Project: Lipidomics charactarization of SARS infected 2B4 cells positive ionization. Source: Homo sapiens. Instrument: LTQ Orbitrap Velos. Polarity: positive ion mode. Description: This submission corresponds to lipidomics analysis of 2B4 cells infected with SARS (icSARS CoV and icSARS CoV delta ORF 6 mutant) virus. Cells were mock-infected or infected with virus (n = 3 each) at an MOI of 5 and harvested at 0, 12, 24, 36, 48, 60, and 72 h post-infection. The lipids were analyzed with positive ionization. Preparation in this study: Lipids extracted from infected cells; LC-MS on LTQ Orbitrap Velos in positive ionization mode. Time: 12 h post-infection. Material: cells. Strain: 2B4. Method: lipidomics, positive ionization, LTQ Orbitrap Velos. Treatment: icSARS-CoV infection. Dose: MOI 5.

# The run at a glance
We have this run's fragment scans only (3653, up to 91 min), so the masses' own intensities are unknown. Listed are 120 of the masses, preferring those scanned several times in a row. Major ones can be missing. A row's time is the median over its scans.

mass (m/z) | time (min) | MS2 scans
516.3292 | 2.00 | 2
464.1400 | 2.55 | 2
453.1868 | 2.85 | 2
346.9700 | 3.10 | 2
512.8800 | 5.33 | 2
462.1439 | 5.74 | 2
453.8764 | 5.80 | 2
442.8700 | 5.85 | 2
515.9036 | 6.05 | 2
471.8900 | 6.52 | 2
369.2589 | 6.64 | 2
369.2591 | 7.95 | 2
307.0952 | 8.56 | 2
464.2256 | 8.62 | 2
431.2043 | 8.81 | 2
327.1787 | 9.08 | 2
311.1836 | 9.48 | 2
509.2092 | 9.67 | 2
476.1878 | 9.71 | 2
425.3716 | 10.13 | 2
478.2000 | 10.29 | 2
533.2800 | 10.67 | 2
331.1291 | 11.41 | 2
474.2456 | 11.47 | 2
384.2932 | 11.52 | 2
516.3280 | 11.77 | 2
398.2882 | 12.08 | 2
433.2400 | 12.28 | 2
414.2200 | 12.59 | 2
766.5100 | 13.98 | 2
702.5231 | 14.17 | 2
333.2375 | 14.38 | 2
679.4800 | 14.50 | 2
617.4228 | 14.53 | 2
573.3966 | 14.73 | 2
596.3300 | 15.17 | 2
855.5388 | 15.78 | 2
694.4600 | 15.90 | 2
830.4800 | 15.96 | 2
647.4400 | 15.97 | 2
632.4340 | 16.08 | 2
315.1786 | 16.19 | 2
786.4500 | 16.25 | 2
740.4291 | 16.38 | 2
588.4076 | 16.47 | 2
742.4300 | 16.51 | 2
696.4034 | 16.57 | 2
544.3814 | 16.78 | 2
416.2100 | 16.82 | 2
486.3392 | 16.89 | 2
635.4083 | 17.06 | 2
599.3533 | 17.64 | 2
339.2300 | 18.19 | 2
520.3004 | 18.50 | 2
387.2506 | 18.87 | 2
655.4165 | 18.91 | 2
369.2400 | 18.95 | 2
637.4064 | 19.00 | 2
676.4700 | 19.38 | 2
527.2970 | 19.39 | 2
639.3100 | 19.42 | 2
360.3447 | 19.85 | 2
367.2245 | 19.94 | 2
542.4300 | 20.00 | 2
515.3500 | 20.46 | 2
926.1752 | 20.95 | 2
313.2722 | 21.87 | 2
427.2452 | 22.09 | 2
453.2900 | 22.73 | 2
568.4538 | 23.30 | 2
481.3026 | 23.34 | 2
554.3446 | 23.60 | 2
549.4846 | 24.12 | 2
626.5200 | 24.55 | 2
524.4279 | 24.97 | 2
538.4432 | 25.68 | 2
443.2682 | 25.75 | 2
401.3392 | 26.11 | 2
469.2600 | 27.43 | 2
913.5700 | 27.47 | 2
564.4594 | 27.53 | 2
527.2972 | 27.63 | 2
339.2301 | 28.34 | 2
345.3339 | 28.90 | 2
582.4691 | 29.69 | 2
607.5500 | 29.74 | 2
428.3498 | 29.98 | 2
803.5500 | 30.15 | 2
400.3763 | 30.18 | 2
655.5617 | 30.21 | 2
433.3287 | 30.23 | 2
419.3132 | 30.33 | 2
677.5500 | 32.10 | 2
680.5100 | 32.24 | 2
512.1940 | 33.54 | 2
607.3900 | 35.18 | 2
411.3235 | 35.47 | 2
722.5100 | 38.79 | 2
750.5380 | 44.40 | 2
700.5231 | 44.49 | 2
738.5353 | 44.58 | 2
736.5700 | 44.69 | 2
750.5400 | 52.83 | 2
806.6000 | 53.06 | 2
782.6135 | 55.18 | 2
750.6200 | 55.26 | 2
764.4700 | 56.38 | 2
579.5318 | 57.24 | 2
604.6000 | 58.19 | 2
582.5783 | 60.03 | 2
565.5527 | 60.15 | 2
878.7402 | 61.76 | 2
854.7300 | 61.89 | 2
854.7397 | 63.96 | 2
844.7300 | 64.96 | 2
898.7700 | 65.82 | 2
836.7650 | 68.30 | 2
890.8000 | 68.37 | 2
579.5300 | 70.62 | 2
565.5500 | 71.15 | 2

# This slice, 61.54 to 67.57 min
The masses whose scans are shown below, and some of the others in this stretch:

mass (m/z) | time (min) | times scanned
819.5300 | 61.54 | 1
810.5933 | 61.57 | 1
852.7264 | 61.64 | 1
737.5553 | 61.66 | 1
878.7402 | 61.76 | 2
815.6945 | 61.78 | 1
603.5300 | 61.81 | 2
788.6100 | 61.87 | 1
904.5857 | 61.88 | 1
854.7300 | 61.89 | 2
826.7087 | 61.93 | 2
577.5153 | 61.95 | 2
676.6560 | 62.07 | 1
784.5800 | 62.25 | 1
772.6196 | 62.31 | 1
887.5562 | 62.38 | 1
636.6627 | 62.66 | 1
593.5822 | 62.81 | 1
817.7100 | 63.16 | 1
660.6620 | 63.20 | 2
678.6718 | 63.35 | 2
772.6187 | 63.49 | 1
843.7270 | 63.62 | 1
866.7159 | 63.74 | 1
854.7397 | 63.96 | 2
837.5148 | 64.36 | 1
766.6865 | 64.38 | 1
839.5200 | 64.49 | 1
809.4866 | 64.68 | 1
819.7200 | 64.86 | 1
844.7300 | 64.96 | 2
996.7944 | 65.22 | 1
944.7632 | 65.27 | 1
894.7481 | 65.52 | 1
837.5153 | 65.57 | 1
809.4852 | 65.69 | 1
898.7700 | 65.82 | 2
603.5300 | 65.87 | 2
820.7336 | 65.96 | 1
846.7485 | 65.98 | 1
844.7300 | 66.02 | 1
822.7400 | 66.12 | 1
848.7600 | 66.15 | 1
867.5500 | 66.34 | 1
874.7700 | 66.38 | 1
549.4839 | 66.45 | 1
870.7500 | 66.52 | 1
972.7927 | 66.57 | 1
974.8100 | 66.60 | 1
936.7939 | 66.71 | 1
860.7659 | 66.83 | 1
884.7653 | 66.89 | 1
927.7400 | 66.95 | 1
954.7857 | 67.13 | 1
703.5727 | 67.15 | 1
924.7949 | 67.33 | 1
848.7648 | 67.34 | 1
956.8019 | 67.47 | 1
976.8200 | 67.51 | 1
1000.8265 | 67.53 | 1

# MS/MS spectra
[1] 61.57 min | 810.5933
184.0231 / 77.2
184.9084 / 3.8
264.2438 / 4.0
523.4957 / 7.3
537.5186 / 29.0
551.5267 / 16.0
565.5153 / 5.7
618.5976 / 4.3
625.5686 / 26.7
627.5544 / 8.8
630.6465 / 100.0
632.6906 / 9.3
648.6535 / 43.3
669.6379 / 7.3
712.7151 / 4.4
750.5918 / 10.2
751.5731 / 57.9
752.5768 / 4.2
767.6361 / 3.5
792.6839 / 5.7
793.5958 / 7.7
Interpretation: Best ion formula, uncertain: C46H85NO8P+. This scan alone may not settle the call. Some main peaks are unassigned, so the spectrum may be mixed.

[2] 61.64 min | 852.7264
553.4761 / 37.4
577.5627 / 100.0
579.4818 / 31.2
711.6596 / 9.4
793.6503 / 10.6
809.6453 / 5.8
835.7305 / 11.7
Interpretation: Best ion formula, uncertain: C51H98NO8+. This scan alone may not settle the call.

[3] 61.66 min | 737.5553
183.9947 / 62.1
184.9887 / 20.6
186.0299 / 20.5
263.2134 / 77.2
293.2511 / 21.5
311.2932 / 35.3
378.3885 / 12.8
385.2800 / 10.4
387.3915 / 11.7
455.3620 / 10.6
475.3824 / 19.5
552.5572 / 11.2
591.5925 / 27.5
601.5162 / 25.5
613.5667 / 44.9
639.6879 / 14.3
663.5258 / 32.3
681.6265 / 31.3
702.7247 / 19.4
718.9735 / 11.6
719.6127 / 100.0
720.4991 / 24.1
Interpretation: Best ion formula, uncertain: C42H78N2O6P+. This scan alone may not settle the call.

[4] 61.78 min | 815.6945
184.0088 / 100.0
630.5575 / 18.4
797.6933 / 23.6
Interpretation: Best ion formula, uncertain: C47H96N2O6P+. This scan alone may not settle the call.

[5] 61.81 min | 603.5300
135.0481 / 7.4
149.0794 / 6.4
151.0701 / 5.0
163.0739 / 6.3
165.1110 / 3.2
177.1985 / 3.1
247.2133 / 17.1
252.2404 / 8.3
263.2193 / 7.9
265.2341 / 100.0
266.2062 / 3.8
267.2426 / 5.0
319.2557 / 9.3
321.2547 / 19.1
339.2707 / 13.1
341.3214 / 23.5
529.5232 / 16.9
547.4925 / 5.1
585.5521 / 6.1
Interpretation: The ion is C39H71O4+. This scan alone may not settle the call.

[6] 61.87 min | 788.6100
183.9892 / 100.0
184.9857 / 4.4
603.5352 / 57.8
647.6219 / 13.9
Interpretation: Best ion formula, uncertain: C44H87NO8P+. This scan alone may not settle the call.

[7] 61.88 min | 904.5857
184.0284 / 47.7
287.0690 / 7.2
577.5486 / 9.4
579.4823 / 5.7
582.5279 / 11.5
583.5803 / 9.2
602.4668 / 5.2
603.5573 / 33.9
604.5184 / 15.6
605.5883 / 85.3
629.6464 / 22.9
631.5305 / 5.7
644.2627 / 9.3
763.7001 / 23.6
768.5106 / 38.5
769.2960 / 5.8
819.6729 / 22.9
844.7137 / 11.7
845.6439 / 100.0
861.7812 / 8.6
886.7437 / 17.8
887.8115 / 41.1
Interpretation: Fragment formulas: 583.5803 C41H75O+, 287.0690 C19H11O3+. Best ion formula, uncertain: C47H87NO13P+.

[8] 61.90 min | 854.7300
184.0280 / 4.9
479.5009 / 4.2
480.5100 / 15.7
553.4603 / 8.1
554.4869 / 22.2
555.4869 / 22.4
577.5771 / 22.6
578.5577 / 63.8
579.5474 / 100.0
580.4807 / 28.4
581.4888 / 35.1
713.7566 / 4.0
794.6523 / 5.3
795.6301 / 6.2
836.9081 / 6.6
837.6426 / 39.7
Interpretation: Best ion formula, uncertain: C51H98NO8+. What was isolated is the M+2 isotope of that ion.

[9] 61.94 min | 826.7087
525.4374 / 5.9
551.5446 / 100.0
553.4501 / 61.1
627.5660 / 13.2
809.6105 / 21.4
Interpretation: The ion is C49H96NO8+. This scan alone may not settle the call.

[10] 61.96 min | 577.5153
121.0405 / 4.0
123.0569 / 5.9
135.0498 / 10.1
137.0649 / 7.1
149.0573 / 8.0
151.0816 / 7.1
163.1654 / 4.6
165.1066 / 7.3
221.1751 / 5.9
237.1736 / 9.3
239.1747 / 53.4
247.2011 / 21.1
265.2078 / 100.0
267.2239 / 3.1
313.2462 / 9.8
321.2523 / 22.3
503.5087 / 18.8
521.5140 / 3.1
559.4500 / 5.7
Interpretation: Best ion formula, uncertain: C37H69O4+. This scan alone may not settle the call.

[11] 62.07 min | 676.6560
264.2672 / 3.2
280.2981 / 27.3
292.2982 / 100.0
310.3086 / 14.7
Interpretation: Fragments: 292.2982 C20H38N+, 280.2981 C19H38N+. Ion C44H86NO3+, likely [M+H]+ of C44H85NO3; structure open. Likely class: Sphingolipids.

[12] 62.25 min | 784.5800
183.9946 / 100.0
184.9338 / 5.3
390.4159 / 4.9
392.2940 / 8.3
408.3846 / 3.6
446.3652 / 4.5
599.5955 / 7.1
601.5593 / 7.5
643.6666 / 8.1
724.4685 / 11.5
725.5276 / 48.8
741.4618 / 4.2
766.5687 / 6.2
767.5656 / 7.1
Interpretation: Ion C44H83NO8P+, likely [M+H]+ of C44H82NO8P; structure open. Likely class: Glycerophospholipids. This scan alone may not settle the call.

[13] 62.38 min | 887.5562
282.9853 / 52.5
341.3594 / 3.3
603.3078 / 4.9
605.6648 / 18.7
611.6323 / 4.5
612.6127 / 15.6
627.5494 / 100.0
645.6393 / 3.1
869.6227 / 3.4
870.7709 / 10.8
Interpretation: Tentatively the lipid PI 38:4 (C47H83O13P, [M+H]+). This scan alone may not settle the call.

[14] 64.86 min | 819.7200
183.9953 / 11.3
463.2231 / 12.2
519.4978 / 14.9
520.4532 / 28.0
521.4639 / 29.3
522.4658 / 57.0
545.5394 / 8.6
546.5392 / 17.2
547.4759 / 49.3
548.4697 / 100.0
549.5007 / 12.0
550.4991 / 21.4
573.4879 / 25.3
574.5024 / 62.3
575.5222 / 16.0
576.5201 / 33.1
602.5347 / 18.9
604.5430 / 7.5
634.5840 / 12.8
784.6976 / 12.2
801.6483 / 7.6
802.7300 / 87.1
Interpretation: Best ion formula, uncertain: C51H96NO6+. What was isolated is the M+1 isotope of that ion.

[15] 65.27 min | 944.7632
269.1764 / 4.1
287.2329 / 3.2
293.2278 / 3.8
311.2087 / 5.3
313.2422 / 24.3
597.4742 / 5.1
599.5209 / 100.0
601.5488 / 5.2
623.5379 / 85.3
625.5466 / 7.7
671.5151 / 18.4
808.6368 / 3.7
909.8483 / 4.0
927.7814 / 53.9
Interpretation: Best ion formula, uncertain: C61H102NO6+.

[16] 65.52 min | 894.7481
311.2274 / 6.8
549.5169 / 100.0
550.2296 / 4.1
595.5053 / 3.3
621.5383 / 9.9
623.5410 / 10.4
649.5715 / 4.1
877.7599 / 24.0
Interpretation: Best ion formula, uncertain: C57H100NO6+.

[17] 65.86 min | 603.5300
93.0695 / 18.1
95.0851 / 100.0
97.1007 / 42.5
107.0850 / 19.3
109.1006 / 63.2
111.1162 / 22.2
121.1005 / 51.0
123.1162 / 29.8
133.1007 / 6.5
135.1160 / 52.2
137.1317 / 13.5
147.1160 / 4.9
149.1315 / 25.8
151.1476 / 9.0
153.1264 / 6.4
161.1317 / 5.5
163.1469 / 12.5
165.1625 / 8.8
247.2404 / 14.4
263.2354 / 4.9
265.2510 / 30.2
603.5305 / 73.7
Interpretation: Fragments: 109.1006 C8H13+, 95.0851 C7H11+. Ion C39H71O4+, likely [M+H-H2O]+ of C39H72O5; structure open. Likely class: Glycerolipids.

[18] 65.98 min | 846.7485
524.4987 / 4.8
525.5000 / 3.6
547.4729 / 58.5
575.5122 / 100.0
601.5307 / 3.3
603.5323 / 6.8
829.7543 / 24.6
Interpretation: Lipid: TG 50:3 (C53H96O6, [M+NH4]+).

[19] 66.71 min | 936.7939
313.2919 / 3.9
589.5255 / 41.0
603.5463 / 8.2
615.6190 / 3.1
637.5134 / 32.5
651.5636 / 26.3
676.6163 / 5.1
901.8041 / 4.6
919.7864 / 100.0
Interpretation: Assigned product ions: 637.5134 C42H69O4+, 603.5463 C43H71O+. Best ion formula, uncertain: C60H106NO6+. Some main peaks are unassigned, so the spectrum may be mixed.

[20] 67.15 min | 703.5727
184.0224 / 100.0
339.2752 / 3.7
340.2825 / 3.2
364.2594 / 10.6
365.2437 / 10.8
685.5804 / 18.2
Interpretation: Tentative formulas, best first: C39H80N2O6P+, score 0.09.

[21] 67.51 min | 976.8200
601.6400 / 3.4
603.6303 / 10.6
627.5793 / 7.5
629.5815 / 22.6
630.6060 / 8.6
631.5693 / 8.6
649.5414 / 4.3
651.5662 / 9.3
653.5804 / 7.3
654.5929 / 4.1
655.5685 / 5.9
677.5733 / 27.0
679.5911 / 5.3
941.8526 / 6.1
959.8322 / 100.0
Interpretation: Best ion formula, uncertain: C63H108NO6+. What was isolated is the M+2 isotope of that ion.

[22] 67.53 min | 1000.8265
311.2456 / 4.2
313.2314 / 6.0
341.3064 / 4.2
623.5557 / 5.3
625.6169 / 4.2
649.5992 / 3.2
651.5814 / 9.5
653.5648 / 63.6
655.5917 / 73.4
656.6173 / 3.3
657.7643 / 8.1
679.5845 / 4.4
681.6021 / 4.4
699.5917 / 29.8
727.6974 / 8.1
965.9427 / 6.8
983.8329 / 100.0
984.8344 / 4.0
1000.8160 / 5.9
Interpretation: Best ion formula, uncertain: C65H110NO6+.

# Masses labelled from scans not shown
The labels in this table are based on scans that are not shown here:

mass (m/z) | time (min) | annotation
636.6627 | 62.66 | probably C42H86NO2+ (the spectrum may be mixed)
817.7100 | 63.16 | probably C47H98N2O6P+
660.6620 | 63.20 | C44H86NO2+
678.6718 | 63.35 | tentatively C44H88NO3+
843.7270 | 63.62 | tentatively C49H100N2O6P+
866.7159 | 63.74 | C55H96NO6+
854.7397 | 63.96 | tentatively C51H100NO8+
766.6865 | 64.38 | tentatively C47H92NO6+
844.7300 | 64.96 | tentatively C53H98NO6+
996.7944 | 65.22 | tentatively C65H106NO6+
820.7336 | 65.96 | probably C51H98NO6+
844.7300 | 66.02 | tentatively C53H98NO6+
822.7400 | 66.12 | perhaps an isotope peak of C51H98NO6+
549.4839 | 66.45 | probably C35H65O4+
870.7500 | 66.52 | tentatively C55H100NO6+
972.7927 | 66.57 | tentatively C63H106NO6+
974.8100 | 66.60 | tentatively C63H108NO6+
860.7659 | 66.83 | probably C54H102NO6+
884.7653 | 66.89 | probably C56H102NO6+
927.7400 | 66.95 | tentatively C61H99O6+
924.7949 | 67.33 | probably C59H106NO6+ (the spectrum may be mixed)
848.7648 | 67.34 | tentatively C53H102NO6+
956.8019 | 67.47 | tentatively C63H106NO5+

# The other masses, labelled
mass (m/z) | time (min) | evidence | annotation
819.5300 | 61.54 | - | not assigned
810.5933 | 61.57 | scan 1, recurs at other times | tentatively C46H85NO8P+ (the spectrum may be mixed) (perhaps background, or a peak's tail)
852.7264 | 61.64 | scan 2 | tentatively C51H98NO8+
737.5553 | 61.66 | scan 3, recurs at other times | tentatively C42H78N2O6P+ (perhaps background, or a peak's tail)
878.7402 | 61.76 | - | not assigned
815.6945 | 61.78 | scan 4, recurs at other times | tentatively C47H96N2O6P+ (perhaps background, or a peak's tail)
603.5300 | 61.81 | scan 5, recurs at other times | probably C39H71O4+ (perhaps background, or a peak's tail)
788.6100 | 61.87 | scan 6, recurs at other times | tentatively C44H87NO8P+ (perhaps background, or a peak's tail)
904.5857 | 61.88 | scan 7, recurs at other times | tentatively C47H87NO13P+ (perhaps background, or a peak's tail)
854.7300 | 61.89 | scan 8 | perhaps an isotope peak of C51H98NO8+
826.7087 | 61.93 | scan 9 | probably C49H96NO8+
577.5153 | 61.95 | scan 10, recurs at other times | tentatively C37H69O4+ (perhaps background, or a peak's tail)
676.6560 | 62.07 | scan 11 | probably C44H85NO3 [M+H]+
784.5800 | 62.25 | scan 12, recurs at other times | probably C44H82NO8P [M+H]+ (perhaps background, or a peak's tail)
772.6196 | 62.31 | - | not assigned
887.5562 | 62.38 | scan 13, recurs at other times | tentatively PI 38:4, C47H83O13P [M+H]+ (perhaps background, or a peak's tail)
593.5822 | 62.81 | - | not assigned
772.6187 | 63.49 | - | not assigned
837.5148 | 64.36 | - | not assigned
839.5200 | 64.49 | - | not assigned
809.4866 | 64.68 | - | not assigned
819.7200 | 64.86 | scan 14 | perhaps an isotope peak of C51H96NO6+
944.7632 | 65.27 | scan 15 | tentatively C61H102NO6+
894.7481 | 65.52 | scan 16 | tentatively C57H100NO6+
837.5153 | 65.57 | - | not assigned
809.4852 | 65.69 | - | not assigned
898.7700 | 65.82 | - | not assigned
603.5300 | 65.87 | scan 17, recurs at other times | probably C39H72O5 [M+H-H2O]+ (perhaps background, or a peak's tail)
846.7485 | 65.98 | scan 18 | TG 50:3, C53H96O6 [M+NH4]+
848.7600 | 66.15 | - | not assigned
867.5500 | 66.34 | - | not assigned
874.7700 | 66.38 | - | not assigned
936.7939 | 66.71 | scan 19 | tentatively C60H106NO6+ (the spectrum may be mixed)
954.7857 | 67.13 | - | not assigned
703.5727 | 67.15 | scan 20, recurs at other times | not assigned (perhaps background, or a peak's tail)
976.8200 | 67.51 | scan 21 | perhaps an isotope peak of C63H108NO6+
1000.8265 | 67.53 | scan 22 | tentatively C65H110NO6+